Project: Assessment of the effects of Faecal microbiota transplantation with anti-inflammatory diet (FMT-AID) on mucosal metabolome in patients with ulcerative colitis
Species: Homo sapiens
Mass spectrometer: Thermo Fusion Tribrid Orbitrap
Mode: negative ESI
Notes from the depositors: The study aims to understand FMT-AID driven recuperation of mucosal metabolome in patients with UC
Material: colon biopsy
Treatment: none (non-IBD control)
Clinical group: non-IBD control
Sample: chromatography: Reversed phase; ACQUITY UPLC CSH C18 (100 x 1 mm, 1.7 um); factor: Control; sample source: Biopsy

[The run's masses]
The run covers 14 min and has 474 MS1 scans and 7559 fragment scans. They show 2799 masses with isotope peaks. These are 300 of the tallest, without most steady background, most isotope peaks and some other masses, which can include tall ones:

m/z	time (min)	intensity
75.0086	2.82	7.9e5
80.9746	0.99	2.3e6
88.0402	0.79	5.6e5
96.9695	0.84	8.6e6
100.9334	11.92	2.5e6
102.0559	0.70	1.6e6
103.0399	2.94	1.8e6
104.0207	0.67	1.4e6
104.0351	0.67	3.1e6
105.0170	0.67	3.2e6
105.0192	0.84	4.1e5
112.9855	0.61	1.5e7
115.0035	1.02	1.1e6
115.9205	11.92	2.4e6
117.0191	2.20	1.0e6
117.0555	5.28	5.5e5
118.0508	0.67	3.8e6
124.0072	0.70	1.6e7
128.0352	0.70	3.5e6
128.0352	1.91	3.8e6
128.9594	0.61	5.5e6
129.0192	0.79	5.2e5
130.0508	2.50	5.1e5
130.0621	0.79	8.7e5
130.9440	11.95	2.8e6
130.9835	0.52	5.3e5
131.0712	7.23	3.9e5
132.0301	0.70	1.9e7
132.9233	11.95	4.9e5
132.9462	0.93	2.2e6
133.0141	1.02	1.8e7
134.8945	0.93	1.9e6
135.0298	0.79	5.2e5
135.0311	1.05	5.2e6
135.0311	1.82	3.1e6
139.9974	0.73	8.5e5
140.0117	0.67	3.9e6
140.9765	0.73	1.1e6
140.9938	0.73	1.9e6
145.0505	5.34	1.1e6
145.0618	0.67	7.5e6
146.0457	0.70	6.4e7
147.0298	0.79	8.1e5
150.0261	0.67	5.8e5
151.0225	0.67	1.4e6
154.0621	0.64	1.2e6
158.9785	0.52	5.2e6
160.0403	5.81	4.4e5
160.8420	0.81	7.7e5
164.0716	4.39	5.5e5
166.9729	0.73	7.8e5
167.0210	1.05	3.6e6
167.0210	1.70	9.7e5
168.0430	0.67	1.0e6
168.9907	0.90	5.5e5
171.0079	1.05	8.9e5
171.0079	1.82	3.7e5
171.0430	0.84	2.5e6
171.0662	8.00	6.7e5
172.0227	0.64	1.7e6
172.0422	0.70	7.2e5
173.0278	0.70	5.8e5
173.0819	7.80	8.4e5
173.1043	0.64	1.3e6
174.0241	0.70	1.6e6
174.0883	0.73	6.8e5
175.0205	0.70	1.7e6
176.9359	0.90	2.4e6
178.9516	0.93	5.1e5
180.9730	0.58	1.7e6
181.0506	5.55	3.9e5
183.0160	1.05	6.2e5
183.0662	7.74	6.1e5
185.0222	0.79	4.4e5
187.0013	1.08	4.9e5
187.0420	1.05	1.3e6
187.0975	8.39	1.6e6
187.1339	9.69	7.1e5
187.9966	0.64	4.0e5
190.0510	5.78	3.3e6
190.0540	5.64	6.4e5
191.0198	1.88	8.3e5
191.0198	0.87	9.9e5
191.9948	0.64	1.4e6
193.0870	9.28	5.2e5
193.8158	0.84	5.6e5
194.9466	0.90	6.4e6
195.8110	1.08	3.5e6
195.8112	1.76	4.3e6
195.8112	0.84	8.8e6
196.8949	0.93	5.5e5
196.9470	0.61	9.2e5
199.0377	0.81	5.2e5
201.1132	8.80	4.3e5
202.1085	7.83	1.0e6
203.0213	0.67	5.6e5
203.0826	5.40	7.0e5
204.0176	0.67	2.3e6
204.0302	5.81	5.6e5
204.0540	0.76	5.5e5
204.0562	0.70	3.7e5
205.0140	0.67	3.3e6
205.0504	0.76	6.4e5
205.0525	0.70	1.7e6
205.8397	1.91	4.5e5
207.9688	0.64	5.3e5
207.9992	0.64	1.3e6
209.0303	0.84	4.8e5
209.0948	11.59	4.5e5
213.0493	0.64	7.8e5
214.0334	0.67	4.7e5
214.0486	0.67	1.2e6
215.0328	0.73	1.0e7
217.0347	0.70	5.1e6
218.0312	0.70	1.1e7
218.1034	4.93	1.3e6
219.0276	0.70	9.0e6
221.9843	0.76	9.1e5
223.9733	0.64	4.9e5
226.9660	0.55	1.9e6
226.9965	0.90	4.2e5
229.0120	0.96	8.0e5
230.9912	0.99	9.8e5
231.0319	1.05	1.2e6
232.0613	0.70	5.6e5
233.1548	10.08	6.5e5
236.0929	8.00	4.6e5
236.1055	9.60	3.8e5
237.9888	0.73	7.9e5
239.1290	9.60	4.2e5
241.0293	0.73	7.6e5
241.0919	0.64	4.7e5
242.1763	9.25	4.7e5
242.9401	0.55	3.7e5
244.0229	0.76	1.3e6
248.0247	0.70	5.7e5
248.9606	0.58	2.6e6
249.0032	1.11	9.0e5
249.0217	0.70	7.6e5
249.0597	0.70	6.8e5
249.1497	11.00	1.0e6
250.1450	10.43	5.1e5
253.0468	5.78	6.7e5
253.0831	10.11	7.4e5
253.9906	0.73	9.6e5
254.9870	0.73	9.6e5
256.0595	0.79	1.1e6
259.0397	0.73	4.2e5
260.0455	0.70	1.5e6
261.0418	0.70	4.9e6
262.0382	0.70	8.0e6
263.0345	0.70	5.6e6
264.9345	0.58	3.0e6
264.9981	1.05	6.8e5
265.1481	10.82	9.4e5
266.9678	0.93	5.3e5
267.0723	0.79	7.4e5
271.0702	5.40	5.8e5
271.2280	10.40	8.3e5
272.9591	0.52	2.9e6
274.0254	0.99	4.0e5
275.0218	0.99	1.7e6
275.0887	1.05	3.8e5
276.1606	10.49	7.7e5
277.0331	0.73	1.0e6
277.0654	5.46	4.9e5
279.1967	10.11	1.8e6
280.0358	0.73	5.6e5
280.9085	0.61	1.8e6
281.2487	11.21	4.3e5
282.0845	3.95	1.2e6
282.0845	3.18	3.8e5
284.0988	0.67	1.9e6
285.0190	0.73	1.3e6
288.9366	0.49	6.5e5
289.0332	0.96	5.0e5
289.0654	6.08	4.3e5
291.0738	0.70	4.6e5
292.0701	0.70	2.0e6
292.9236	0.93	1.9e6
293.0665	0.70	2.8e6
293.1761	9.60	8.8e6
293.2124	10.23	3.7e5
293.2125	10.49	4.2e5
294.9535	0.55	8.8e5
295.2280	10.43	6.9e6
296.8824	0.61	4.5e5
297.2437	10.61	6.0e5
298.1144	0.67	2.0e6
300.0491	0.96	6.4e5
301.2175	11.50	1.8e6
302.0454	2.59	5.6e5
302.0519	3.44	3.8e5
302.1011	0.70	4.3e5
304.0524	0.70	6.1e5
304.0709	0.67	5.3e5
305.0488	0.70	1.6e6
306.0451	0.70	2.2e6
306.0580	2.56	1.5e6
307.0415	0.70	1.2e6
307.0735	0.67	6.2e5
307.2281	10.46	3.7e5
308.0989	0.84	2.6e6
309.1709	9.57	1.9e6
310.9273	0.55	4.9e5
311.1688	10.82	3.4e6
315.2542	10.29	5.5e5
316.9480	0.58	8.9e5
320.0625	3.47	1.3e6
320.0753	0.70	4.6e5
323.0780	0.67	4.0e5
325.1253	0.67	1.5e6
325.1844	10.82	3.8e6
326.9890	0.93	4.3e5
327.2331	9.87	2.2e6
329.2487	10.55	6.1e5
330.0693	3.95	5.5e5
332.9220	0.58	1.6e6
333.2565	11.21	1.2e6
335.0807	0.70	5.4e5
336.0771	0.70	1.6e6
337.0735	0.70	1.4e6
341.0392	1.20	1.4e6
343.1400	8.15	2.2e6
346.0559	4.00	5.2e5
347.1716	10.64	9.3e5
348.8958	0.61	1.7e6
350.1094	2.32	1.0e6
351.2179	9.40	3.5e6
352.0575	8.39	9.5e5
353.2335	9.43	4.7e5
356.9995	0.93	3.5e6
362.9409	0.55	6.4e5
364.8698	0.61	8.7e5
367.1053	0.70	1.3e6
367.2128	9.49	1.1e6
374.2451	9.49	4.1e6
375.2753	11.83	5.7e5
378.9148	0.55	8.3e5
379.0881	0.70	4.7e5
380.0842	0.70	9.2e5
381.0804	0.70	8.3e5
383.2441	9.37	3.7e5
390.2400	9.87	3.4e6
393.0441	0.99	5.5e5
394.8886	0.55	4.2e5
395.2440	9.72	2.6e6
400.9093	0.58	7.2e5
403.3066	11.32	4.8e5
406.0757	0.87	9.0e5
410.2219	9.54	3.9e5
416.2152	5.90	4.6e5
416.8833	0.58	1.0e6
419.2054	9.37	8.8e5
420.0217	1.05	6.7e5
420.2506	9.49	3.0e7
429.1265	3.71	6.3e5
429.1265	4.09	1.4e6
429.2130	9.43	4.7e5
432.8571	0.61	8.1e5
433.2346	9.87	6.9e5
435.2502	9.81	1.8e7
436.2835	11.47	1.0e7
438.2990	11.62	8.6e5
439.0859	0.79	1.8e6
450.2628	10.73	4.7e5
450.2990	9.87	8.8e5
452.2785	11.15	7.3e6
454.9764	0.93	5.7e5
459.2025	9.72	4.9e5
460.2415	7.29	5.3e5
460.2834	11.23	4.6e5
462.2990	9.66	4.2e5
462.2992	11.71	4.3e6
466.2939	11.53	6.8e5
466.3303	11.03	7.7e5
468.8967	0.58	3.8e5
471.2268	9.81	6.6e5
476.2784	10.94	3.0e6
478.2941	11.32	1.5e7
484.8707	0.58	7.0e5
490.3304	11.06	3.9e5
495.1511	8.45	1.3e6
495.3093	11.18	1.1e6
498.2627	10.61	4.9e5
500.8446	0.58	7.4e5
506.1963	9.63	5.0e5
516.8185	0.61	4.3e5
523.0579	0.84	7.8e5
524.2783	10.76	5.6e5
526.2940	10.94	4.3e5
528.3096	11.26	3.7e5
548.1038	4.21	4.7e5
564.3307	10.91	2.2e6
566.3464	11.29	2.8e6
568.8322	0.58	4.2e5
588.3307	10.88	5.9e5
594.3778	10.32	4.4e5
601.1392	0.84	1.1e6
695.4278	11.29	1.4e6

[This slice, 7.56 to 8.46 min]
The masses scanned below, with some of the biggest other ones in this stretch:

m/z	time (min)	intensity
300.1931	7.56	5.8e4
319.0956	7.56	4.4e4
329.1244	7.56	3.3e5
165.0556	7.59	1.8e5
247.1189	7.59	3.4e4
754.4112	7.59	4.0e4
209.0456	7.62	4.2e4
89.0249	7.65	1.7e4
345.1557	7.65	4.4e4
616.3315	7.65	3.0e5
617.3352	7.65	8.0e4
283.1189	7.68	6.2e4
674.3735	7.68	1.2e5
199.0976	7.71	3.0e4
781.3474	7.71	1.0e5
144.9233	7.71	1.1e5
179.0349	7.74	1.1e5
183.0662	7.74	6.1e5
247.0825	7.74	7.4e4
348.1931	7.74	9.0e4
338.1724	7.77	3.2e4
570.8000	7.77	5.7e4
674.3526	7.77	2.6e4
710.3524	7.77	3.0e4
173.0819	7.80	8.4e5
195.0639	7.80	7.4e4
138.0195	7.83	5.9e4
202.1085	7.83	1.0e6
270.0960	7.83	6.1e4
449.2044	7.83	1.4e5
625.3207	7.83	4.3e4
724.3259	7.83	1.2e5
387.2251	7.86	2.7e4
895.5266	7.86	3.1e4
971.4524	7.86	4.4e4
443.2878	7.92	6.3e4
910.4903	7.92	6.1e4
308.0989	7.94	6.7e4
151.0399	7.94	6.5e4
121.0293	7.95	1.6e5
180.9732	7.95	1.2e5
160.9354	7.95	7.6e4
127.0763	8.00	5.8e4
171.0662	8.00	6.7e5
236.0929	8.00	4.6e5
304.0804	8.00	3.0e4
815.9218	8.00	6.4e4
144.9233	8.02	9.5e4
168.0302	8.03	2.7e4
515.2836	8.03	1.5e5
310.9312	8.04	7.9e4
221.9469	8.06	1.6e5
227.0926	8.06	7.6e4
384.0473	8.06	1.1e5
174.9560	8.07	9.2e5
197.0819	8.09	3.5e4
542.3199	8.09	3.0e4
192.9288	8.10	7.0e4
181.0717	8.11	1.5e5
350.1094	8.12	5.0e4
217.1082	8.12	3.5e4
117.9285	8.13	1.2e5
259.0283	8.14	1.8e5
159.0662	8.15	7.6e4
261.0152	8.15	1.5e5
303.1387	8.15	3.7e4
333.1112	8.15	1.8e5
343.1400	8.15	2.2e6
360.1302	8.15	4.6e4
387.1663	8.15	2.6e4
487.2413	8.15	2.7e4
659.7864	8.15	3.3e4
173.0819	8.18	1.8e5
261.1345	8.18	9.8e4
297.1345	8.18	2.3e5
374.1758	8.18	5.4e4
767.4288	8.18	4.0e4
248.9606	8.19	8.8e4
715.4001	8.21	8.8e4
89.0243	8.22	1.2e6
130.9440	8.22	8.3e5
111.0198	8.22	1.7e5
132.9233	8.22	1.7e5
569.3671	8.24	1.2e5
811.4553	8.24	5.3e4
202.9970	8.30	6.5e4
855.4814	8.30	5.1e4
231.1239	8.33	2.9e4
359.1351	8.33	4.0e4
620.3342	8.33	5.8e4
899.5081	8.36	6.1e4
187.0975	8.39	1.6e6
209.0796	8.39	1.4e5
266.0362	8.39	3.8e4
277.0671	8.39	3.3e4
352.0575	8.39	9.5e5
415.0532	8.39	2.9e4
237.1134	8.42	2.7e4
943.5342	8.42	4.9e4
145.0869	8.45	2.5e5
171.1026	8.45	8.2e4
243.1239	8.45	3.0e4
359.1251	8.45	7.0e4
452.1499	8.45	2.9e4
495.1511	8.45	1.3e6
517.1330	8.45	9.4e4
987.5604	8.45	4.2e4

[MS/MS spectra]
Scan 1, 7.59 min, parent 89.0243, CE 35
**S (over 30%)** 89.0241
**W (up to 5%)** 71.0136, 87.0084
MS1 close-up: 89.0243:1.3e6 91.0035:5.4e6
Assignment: Ion C3H5O3-, likely [M-H]- of C3H6O3; structure open.
Annotated peaks:
- 71.0136 = C3H3O2- loss of H2O
- 89.0241 = C3H5O3- (precursor)
Structure candidates for C3H6O3 [M-H]-, most likely first:
- Lactic acid, CC(O)C(=O)O (0.49)
- Dihydroxyacetone, O=C(CO)CO (0.08)
- not listed (0.43)

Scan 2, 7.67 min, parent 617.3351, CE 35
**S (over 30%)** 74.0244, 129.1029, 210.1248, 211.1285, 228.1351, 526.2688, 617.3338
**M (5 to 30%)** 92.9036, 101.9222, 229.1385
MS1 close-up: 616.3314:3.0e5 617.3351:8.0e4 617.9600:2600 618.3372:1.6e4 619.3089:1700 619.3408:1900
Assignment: Ion C26H46N7O10-, likely [M-H]- of C26H47N7O10; structure open. Class: Carboxylic acids and derivatives. What was isolated is the M+1 isotope of that ion.

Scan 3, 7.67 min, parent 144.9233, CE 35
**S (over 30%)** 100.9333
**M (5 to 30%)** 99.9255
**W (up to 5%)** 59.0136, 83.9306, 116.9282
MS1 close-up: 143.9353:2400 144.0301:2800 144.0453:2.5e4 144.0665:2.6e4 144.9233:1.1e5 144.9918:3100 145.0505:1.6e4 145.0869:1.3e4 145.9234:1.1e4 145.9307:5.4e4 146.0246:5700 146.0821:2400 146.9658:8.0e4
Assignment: Likely inorganic or metal-containing ion.

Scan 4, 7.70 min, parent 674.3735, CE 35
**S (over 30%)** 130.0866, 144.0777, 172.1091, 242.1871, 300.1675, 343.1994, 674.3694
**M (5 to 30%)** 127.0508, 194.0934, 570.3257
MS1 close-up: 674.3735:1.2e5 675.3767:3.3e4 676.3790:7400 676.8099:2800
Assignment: Ion C29H52N7O11-, likely [M-H]- of C29H53N7O11; structure open. This scan alone may not settle the call.
Annotated peaks:
- 127.0508 = C5H7N2O2-
- 130.0866 = C6H12NO2-
- 144.0777 = C5H10N3O2-
- 172.1091 = C7H14N3O2-
- 194.0934 = C9H12N3O2-
- 242.1871 = C12H24N3O2-
- 300.1675 = C12H22N5O4-
- 343.1994 = C17H29NO6-•
- 674.3694 = C29H52N7O11- (precursor)

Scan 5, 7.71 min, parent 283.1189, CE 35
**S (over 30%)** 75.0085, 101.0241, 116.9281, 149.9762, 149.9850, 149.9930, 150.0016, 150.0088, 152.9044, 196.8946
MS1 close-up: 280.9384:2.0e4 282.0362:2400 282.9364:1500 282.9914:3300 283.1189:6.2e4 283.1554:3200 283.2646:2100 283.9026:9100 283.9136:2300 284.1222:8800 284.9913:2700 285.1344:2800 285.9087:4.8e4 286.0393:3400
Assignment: Ion formula probably C14H19O6-. This scan alone may not settle the call. Much of the strong signal is not assigned to this ion.

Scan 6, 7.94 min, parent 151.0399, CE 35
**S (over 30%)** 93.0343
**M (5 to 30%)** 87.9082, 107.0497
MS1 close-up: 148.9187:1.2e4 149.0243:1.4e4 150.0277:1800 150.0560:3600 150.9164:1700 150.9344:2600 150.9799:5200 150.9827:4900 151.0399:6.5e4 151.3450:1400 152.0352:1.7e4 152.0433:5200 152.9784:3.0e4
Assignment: [M-H]- of C8H8O3, probably Phenoxyacetic acid, O=C(O)COc1ccccc1. Class: Benzene and substituted derivatives.
Annotated peaks:
- 93.0343 = C6H5O- (piece *Oc1ccccc1)
- 107.0497 = C7H7O- loss of CO2
Structure candidates for C8H8O3 [M-H]-, most likely first:
- Phenoxyacetic acid, O=C(O)COc1ccccc1 (0.77)
- not listed (0.23)

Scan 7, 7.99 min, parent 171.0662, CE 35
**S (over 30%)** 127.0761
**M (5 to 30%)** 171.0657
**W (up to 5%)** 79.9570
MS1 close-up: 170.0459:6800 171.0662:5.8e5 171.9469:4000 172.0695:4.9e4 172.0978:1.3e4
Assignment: Ion C8H11O4-, likely [M-H]- of C8H12O4; structure open.
Annotated peaks:
- 127.0761 = C7H11O2- loss of CO2
- 171.0657 = C8H11O4- (precursor)
Structure candidates for C8H12O4 [M-H]-, most likely first:
- 1,4-Cyclohexanedicarboxylic acid, O=C(O)C1CCC(C(=O)O)CC1 (0.27)
- not listed (0.73)

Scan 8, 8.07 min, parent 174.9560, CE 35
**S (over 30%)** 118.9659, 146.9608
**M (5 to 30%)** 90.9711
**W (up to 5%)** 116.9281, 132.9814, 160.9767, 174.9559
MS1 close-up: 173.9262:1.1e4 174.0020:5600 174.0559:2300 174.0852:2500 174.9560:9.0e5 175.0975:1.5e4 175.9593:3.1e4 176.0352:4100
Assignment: Reads as calcium adduct ion (CaC3H3O6-).

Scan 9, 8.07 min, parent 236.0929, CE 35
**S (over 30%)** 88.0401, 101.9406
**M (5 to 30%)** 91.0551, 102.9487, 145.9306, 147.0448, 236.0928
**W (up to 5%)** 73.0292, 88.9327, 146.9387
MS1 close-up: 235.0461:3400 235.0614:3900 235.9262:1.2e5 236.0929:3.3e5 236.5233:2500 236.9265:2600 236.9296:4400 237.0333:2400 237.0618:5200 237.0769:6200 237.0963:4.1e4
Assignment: Ion C12H14NO4-, likely [M-H]- of C12H15NO4; structure open. This scan alone may not settle the call.
Annotated peaks:
- 88.0401 = C3H6NO2- loss of C9H8O2
- 91.0551 = C7H7- loss of C5H7NO4
- 147.0448 = C9H7O2- loss of C3H7NO2
- 236.0928 = C12H14NO4- (precursor)
Structure candidates for C12H15NO4 [M-H]-, most likely first:
- 1-carboxyethylphenylalanine, CC(NC(Cc1ccccc1)C(=O)O)C(=O)O (0.09)
- 2-[(2-methoxyacetyl)amino]-3-phenylpropanoic acid, COCC(=O)NC(Cc1ccccc1)C(=O)O (0.08)
- N-lactoyl-phenylalanine, CC(O)C(=O)NC(Cc1ccccc1)C(=O)O (0.07)
- not listed (0.76)

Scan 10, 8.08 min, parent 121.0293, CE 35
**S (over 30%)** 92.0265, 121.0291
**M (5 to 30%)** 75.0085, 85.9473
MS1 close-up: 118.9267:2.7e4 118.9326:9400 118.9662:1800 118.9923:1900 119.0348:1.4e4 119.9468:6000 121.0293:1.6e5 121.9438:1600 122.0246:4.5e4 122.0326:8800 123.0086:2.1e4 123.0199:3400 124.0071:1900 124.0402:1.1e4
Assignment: Ion formula probably C7H5O2-.
Annotated peaks:
- 92.0265 = C6H4O-•
- 121.0291 = C7H5O2- (precursor)
Structure candidates for C7H6O2 [M-H]-, most likely first:
- 4-hydroxybenzaldehyde, O=Cc1ccc(O)cc1 (0.28)
- not listed (0.72)

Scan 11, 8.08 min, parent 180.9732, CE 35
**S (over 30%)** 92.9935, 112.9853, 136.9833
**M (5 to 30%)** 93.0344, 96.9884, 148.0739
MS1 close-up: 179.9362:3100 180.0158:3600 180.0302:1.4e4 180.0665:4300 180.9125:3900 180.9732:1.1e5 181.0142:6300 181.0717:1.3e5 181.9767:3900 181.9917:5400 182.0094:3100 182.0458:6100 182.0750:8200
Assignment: [M-H+HCOONa]- of C2HF3O2; best candidate, uncertain: Trifluoroacetic acid, O=C(O)C(F)(F)F. This ion alone may not settle the call. The spectrum may be mixed.
Annotated peaks:
- 112.9853 = C2F3O2- loss of CHNaO2
- 136.9833 = C2HF3NaO2- loss of CO2

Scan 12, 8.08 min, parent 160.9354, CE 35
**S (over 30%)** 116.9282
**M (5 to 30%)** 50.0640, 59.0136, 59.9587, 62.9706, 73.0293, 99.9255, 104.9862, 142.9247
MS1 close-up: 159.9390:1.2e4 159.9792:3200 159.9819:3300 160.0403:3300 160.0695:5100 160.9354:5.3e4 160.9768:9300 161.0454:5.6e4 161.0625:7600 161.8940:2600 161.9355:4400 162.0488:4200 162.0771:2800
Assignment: Likely inorganic or metal-containing ion. The spectrum may be mixed.

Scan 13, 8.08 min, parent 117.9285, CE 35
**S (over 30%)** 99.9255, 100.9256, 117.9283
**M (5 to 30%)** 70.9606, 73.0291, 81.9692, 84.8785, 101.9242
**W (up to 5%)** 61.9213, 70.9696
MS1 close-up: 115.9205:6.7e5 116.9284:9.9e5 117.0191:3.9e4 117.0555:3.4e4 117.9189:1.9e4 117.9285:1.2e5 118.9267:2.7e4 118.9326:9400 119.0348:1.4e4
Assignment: Likely inorganic or metal-containing ion.

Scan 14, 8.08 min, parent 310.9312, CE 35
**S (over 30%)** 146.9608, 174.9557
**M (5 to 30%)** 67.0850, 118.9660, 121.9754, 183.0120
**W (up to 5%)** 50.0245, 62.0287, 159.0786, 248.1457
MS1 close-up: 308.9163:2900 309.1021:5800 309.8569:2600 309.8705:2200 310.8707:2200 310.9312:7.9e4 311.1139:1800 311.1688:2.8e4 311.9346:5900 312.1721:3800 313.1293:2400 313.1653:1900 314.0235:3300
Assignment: Likely inorganic or metal-containing ion.

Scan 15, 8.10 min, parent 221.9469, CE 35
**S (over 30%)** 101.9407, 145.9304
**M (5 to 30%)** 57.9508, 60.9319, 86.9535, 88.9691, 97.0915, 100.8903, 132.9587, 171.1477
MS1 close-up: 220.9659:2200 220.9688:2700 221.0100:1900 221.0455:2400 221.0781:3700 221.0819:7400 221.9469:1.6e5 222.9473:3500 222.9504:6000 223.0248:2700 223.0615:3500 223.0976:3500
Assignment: Likely inorganic or metal-containing ion.

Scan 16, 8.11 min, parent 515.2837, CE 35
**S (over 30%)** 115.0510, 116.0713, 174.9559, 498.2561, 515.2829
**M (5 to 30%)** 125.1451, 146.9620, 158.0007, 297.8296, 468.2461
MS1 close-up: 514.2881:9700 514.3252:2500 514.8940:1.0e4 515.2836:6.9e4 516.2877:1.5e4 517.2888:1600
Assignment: The ion is C22H39N6O8-. This scan alone may not settle the call.

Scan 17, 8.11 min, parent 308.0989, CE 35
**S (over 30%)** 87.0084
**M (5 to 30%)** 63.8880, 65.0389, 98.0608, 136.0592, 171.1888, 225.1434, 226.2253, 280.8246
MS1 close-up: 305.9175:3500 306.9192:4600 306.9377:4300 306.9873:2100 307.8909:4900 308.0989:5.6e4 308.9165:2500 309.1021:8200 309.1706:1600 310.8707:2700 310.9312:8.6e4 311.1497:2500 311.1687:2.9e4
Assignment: [M-H]- of C11H19NO9; a weak lead is N-acetylneuraminate, CC(=O)NC1C(O)CC(O)(C(=O)O)OC1C(O)C(O)CO or something close to it. Class: Organooxygen compounds.
Annotated peaks:
- 65.0389 = C5H5-
- 87.0084 = C3H3O3-
- 98.0608 = C5H8NO-
Structure candidates for C11H19NO9 [M-H]-, most likely first:
- N-acetylneuraminate, CC(=O)NC1C(O)CC(O)(C(=O)O)OC1C(O)C(O)CO (0.47)
- CC(=O)NC(C(O)C(O)CO)C1OC(O)(C(=O)O)CC1O (0.09)
- Aceneuramic acid, CC(=O)NC(C(O)CC(=O)C(=O)O)C(O)C(O)C(O)CO (0.07)
- not listed (0.37)

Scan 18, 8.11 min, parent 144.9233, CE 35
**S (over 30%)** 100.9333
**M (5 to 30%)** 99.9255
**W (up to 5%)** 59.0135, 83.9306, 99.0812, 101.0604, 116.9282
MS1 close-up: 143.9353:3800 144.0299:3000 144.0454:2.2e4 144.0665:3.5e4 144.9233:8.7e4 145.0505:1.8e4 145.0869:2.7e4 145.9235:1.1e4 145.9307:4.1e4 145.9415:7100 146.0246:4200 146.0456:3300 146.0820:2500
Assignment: Likely inorganic or metal-containing ion.

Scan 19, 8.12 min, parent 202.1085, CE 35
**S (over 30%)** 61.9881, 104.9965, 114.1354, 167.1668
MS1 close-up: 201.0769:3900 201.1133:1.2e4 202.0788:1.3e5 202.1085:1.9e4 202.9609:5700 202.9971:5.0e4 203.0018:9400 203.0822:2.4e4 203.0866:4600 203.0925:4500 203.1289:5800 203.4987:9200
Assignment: Ion formula probably C9H16NO4-. Much of the strong signal is not assigned to this ion. The spectrum may be mixed.

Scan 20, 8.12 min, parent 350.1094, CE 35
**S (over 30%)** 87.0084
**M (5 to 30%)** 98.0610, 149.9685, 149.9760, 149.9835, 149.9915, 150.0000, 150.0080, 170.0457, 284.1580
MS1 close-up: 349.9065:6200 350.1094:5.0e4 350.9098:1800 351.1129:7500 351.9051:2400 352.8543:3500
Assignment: Ion formula probably C13H20NO10-. This scan alone may not settle the call.
Annotated peaks:
- 87.0084 = C3H3O3-
- 98.0610 = C5H8NO-
- 149.9685 = C2NO7-
- 170.0457 = C7H8NO4- loss of C6H12O6
Structure candidates for C13H21NO10 [M-H]-, most likely first:
- N-Acetyl-9-O-acetylneuraminic acid, CC(=O)NC1C(O)CC(O)(C(=O)O)OC1C(O)C(O)COC(C)=O (0.26)
- 7-O-Acetyl-N-acetylneuraminic acid, CC(=O)NC1C(O)CC(O)(C(=O)O)OC1C(OC(C)=O)C(O)CO (0.03)
- CC(=O)NC1C(OC(C)=O)CC(O)(C(=O)O)OC1C(O)C(O)CO (0.03)
- not listed (0.68)

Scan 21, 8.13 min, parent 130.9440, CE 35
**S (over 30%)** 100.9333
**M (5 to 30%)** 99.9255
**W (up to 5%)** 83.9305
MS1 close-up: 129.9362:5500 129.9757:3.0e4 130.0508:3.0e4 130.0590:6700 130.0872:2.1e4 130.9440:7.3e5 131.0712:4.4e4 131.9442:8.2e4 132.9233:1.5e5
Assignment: Likely inorganic or metal-containing ion.

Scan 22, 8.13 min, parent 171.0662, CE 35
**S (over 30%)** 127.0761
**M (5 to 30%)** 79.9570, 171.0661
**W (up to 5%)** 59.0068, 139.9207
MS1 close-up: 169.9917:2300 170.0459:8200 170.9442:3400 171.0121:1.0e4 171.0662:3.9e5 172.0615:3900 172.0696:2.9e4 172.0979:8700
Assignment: Ion C8H11O4-, likely [M-H]- of C8H12O4; structure open.
Annotated peaks:
- 127.0761 = C7H11O2- loss of CO2
- 171.0661 = C8H11O4- (precursor)
Structure candidates for C8H12O4 [M-H]-, most likely first:
- 1,4-Cyclohexanedicarboxylic acid, O=C(O)C1CCC(C(=O)O)CC1 (0.10)
- not listed (0.90)

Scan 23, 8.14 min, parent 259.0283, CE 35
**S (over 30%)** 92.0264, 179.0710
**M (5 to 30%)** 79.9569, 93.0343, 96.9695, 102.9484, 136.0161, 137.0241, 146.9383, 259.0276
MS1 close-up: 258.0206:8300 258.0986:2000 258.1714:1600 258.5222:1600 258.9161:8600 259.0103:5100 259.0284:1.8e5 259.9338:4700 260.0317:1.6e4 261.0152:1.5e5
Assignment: [M-H]- of C10H12O6S, probably propyl 4-hydroxybenzoate sulfate, CCCOC(=O)c1ccc(OS(=O)(=O)O)cc1. Class: Benzene and substituted derivatives.
Annotated peaks:
- 92.0264 = C6H4O-•
- 93.0343 = C6H5O- loss of C4H6O5S
- 136.0161 = C7H4O3-•
- 137.0241 = C7H5O3- loss of C3H6O3S
- 179.0710 = C10H11O3- (piece *Oc1ccc(C(=O)OCCC)cc1)
- 259.0276 = C10H11O6S- (precursor)
Structure candidates for C10H12O6S [M-H]-, most likely first:
- propyl 4-hydroxybenzoate sulfate, CCCOC(=O)c1ccc(OS(=O)(=O)O)cc1 (0.76)
- not listed (0.24)

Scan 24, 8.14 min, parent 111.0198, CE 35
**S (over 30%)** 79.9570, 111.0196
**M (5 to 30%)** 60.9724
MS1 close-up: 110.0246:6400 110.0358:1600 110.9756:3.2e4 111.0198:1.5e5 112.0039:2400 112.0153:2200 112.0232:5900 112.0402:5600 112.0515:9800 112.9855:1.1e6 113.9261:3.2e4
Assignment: Likely inorganic or metal-containing ion.

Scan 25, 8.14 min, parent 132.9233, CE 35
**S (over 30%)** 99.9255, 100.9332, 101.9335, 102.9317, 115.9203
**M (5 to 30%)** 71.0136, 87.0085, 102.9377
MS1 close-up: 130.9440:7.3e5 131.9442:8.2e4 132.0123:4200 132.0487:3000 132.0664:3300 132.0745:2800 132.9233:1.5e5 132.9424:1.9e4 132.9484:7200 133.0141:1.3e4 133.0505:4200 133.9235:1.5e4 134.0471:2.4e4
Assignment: Likely inorganic or metal-containing ion.

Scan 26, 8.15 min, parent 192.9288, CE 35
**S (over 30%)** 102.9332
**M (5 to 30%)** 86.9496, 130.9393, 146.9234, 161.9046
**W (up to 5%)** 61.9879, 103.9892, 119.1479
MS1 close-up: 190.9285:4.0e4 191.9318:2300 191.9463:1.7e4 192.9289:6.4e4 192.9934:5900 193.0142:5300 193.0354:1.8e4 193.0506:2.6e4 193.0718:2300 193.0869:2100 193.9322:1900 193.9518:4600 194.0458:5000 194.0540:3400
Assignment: Likely inorganic or metal-containing ion.

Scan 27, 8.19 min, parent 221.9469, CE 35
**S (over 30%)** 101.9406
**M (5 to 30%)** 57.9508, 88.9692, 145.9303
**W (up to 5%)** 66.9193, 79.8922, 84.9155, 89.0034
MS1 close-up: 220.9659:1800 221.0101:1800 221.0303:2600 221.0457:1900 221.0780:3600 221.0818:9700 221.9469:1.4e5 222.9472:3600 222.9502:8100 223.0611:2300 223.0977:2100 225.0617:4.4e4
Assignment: Likely inorganic or metal-containing ion.

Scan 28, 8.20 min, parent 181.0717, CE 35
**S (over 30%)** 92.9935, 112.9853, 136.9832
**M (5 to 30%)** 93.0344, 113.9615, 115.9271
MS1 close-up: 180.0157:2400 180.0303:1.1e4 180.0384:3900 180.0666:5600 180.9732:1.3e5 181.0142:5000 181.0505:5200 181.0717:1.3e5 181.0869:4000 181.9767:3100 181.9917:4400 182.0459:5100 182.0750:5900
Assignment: Ion formula probably C6H13O6-. Much of the strong signal is not assigned to this ion. The spectrum may be mixed.

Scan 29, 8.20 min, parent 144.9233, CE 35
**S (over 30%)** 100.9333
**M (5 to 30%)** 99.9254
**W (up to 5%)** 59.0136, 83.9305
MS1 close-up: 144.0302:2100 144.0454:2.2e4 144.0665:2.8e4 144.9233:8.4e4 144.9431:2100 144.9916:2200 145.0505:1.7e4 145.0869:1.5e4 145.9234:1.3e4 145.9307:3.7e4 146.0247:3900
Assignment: Likely inorganic or metal-containing ion.

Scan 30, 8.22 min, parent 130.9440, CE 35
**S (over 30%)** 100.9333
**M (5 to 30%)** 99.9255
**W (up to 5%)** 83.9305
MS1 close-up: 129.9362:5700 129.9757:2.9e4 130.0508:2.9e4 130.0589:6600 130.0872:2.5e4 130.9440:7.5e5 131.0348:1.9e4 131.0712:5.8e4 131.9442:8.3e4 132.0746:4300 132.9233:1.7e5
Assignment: Likely inorganic or metal-containing ion.

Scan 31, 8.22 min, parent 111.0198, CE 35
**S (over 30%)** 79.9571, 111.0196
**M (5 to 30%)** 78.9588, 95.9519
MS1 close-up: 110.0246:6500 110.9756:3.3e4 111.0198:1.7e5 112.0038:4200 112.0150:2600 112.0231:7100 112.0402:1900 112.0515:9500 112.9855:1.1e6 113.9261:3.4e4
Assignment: Likely inorganic or metal-containing ion.

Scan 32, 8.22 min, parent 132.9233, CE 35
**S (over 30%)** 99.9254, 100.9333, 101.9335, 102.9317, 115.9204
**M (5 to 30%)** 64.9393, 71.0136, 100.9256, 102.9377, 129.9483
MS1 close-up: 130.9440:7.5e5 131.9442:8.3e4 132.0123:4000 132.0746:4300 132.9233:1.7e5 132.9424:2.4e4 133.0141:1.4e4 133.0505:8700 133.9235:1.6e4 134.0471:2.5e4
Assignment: Likely inorganic or metal-containing ion.

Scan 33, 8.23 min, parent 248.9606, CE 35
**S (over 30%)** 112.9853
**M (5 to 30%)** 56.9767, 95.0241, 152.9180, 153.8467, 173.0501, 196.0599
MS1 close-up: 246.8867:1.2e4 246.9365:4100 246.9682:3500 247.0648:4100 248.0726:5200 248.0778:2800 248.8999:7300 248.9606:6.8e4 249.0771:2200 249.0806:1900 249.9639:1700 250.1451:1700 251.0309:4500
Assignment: Likely inorganic or metal-containing ion.

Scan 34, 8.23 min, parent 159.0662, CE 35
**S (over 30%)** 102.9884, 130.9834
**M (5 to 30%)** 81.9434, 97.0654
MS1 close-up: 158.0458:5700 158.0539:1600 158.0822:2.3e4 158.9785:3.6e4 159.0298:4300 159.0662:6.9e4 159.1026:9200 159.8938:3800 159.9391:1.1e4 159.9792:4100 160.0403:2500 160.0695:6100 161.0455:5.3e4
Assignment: The ion is C7H11O4-. This scan alone may not settle the call. Much of the strong signal is not assigned to this ion.

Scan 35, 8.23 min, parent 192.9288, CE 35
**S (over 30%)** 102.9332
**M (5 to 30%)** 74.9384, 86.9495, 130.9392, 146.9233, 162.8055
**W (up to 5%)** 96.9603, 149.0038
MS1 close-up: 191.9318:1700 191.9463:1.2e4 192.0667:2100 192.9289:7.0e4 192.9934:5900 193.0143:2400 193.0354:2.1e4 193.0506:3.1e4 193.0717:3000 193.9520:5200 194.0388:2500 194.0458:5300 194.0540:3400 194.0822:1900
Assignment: Likely inorganic or metal-containing ion.

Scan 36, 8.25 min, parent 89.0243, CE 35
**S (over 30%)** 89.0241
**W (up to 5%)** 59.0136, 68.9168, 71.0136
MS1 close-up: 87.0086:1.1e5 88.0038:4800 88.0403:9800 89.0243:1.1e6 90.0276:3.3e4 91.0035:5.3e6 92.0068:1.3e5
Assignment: [M-H]- of C3H6O3; best candidate, uncertain: Dihydroxyacetone, O=C(CO)CO.
Annotated peaks:
- 59.0136 = C2H3O2- loss of CH2O
- 71.0136 = C3H3O2- loss of H2O
- 89.0241 = C3H5O3- (precursor)
Structure candidates for C3H6O3 [M-H]-, most likely first:
- Dihydroxyacetone, O=C(CO)CO (0.53)
- Lactic acid, CC(O)C(=O)O (0.24)
- 2-methyloxirane-2,3-diol, CC1(O)OC1O (0.05)
- not listed (0.18)

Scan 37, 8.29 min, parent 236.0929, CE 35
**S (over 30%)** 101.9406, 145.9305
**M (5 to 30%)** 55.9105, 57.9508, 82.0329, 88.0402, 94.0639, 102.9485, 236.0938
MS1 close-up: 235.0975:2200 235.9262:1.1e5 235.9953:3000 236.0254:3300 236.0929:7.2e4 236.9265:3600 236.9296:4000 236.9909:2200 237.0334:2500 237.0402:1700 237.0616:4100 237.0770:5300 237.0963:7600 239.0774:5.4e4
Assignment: Ion C12H14NO4-, likely [M-H]- of C12H15NO4; structure open. Much of the strong signal is not assigned to this ion. The spectrum may be mixed.

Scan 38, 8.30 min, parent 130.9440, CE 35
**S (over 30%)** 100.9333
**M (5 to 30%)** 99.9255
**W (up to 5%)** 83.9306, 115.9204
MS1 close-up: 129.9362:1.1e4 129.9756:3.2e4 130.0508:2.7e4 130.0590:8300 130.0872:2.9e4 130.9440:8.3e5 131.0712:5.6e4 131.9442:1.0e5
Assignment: Likely inorganic or metal-containing ion.

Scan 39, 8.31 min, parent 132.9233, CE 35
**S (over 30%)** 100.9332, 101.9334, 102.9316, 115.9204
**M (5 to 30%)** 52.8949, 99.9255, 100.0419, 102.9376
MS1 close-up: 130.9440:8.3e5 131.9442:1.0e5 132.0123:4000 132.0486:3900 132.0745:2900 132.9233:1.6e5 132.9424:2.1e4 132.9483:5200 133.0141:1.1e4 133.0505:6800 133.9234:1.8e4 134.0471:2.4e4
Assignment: Likely inorganic or metal-containing ion.

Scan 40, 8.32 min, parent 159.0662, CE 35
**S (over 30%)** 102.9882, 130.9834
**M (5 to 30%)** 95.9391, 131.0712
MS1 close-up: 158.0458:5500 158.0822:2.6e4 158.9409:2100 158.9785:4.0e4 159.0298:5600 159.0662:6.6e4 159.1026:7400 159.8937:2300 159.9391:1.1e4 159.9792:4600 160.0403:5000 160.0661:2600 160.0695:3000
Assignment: The ion is C7H11O4-. This scan alone may not settle the call. Much of the strong signal is not assigned to this ion.

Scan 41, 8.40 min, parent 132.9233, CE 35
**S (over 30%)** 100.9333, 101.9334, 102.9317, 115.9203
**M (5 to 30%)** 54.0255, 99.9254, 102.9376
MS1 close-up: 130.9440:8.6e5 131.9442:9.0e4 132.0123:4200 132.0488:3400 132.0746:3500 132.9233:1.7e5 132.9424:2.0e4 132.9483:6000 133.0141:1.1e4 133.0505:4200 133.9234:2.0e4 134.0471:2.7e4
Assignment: Likely inorganic or metal-containing ion.

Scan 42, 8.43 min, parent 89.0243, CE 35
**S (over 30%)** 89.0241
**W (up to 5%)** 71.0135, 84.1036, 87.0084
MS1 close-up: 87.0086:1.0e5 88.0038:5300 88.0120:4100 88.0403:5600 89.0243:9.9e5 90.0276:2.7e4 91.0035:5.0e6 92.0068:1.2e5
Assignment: The ion is C3H5O3-.

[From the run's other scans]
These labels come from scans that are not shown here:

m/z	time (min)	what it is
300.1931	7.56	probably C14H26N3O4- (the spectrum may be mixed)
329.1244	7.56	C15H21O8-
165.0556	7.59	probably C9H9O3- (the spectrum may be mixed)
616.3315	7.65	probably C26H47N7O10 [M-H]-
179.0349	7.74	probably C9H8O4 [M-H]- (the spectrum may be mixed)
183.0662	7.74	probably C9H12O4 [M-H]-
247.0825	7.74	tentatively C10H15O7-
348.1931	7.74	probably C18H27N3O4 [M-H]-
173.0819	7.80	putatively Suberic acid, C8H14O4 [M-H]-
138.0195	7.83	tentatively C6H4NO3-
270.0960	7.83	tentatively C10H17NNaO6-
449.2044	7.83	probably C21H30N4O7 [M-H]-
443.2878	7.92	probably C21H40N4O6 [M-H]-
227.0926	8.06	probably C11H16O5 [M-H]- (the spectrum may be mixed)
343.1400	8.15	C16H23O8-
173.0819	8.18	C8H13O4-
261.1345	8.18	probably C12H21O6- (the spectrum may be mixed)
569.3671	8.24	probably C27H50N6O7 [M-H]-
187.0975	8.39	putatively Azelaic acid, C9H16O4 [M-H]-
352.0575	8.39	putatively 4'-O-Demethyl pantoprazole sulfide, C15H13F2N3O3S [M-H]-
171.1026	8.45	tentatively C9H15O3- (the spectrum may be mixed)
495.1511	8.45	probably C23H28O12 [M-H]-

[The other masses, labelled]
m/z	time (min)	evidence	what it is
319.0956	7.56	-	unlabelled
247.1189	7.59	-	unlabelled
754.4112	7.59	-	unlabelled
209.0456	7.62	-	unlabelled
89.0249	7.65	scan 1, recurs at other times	probably C3H6O3 [M-H]- (perhaps background, or a peak's tail)
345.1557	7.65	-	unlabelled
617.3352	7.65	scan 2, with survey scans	probably an isotope peak of 616.3315
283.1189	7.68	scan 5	tentatively C14H19O6- (the spectrum may be mixed)
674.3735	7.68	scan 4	probably C29H53N7O11 [M-H]-
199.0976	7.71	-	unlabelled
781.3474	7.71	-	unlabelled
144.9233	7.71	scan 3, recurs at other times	probably an inorganic or metal-containing ion (perhaps background, or a peak's tail)
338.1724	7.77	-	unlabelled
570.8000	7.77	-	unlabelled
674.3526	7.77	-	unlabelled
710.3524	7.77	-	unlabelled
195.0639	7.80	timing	probably [M+Na-2H]- of the molecule that gives 173.0819 (putatively Suberic acid)
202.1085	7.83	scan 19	tentatively C9H16NO4- (the spectrum may be mixed)
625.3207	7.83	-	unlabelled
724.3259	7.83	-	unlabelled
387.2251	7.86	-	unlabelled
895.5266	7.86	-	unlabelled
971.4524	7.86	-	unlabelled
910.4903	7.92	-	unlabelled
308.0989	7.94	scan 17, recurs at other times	tentatively N-acetylneuraminate or an isomer, C11H19NO9 [M-H]- (perhaps background, or a peak's tail)
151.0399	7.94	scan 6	likely Phenoxyacetic acid, C8H8O3 [M-H]-
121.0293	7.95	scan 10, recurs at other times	tentatively C7H5O2- (perhaps background, or a peak's tail)
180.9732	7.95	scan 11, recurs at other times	tentatively Trifluoroacetic acid, C2HF3O2 [M-H+HCOONa]- (the spectrum may be mixed), usually a lab contaminant (perhaps background, or a peak's tail)
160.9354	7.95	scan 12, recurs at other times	probably an inorganic or metal-containing ion (perhaps background, or a peak's tail)
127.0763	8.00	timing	probably an in-source fragment of the molecule that gives 171.0662 (C8H12O4)
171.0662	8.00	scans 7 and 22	probably C8H12O4 [M-H]-
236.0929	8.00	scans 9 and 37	probably C12H15NO4 [M-H]-
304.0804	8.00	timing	probably [M-H+HCOONa]- of the molecule that gives 236.0929 (C12H15NO4)
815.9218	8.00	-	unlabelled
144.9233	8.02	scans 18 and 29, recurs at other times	probably an inorganic or metal-containing ion (perhaps background, or a peak's tail)
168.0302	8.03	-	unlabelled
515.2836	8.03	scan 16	probably C22H39N6O8-
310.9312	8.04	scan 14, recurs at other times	probably an inorganic or metal-containing ion (perhaps background, or a peak's tail)
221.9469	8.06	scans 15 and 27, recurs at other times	probably an inorganic or metal-containing ion (perhaps background, or a peak's tail)
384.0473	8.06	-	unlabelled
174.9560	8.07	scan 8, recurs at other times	probably a calcium adduct ion (perhaps background, or a peak's tail)
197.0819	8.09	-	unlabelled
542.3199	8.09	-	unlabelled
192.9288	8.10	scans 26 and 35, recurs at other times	probably an inorganic or metal-containing ion (perhaps background, or a peak's tail)
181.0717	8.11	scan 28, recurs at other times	tentatively C6H13O6- (the spectrum may be mixed) (perhaps background, or a peak's tail)
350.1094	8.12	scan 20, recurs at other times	tentatively C13H20NO10- (perhaps background, or a peak's tail)
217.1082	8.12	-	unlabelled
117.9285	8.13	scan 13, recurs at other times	probably an inorganic or metal-containing ion (perhaps background, or a peak's tail)
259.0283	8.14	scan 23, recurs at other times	likely propyl 4-hydroxybenzoate sulfate, C10H12O6S [M-H]- (perhaps background, or a peak's tail)
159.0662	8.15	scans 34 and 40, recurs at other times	probably C7H11O4- (the spectrum may be mixed) (perhaps background, or a peak's tail)
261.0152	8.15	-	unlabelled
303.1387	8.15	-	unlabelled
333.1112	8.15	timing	probably [M+Cl]- of the molecule that gives 343.1400 (C15H22O6)
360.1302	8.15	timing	probably [M+NO3]- of the molecule that gives 343.1400 (C15H22O6)
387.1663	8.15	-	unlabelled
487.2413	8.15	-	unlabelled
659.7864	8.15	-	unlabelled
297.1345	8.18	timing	probably [M-H]- of the molecule that gives 343.1400 (C15H22O6)
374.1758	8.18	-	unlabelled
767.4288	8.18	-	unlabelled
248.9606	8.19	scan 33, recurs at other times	probably an inorganic or metal-containing ion (perhaps background, or a peak's tail)
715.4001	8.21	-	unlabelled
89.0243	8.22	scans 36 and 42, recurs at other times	tentatively Dihydroxyacetone, C3H6O3 [M-H]- (perhaps background, or a peak's tail)
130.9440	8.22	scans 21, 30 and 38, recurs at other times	probably an inorganic or metal-containing ion (perhaps background, or a peak's tail)
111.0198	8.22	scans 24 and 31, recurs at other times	probably an inorganic or metal-containing ion (perhaps background, or a peak's tail)
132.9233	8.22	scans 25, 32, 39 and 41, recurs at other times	probably an inorganic or metal-containing ion (perhaps background, or a peak's tail)
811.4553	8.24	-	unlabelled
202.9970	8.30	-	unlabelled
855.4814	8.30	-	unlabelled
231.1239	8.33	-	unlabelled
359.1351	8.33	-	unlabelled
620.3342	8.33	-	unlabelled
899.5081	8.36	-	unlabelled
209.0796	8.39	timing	probably [M+Na-2H]- of the molecule that gives 187.0975 (putatively Azelaic acid)
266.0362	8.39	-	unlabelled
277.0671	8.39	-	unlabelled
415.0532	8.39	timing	probably [M+NO3]- of the molecule that gives 352.0575 (putatively 4'-O-Demethyl pantoprazole sulfide)
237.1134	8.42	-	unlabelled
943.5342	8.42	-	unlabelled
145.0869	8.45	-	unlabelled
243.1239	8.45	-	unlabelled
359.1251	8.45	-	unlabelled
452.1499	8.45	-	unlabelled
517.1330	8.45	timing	probably [M+Na-2H]- of the molecule that gives 495.1511 (C23H28O12)
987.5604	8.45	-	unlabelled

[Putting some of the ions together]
- At 7.80 min, 2 masses probably come from one molecule, putatively Suberic acid (C8H14O4): 173.0819 [M-H]- and 195.0639 [M+Na-2H]-.
- At 8.00 min, 2 masses probably come from one molecule, C8H12O4: 171.0662 [M-H]- and 127.0763 fragment.
- At 8.00 min, 2 masses probably come from one molecule, C12H15NO4: 236.0929 [M-H]- and 304.0804 [M-H+HCOONa]-.
- At 8.15 min, 4 masses probably come from one molecule, C15H22O6: 343.1400 [M+HCOO]-, 297.1345 [M-H]-, 333.1112 [M+Cl]- and 360.1302 [M+NO3]-.
- At 8.39 min, 2 masses probably come from one molecule, putatively Azelaic acid (C9H16O4): 187.0975 [M-H]- and 209.0796 [M+Na-2H]-.
- At 8.39 min, 2 masses probably come from one molecule, putatively 4'-O-Demethyl pantoprazole sulfide (C15H13F2N3O3S): 352.0575 [M-H]- and 415.0532 [M+NO3]-.
- At 8.45 min, 2 masses probably come from one molecule, C23H28O12: 495.1511 [M-H]- and 517.1330 [M+Na-2H]-.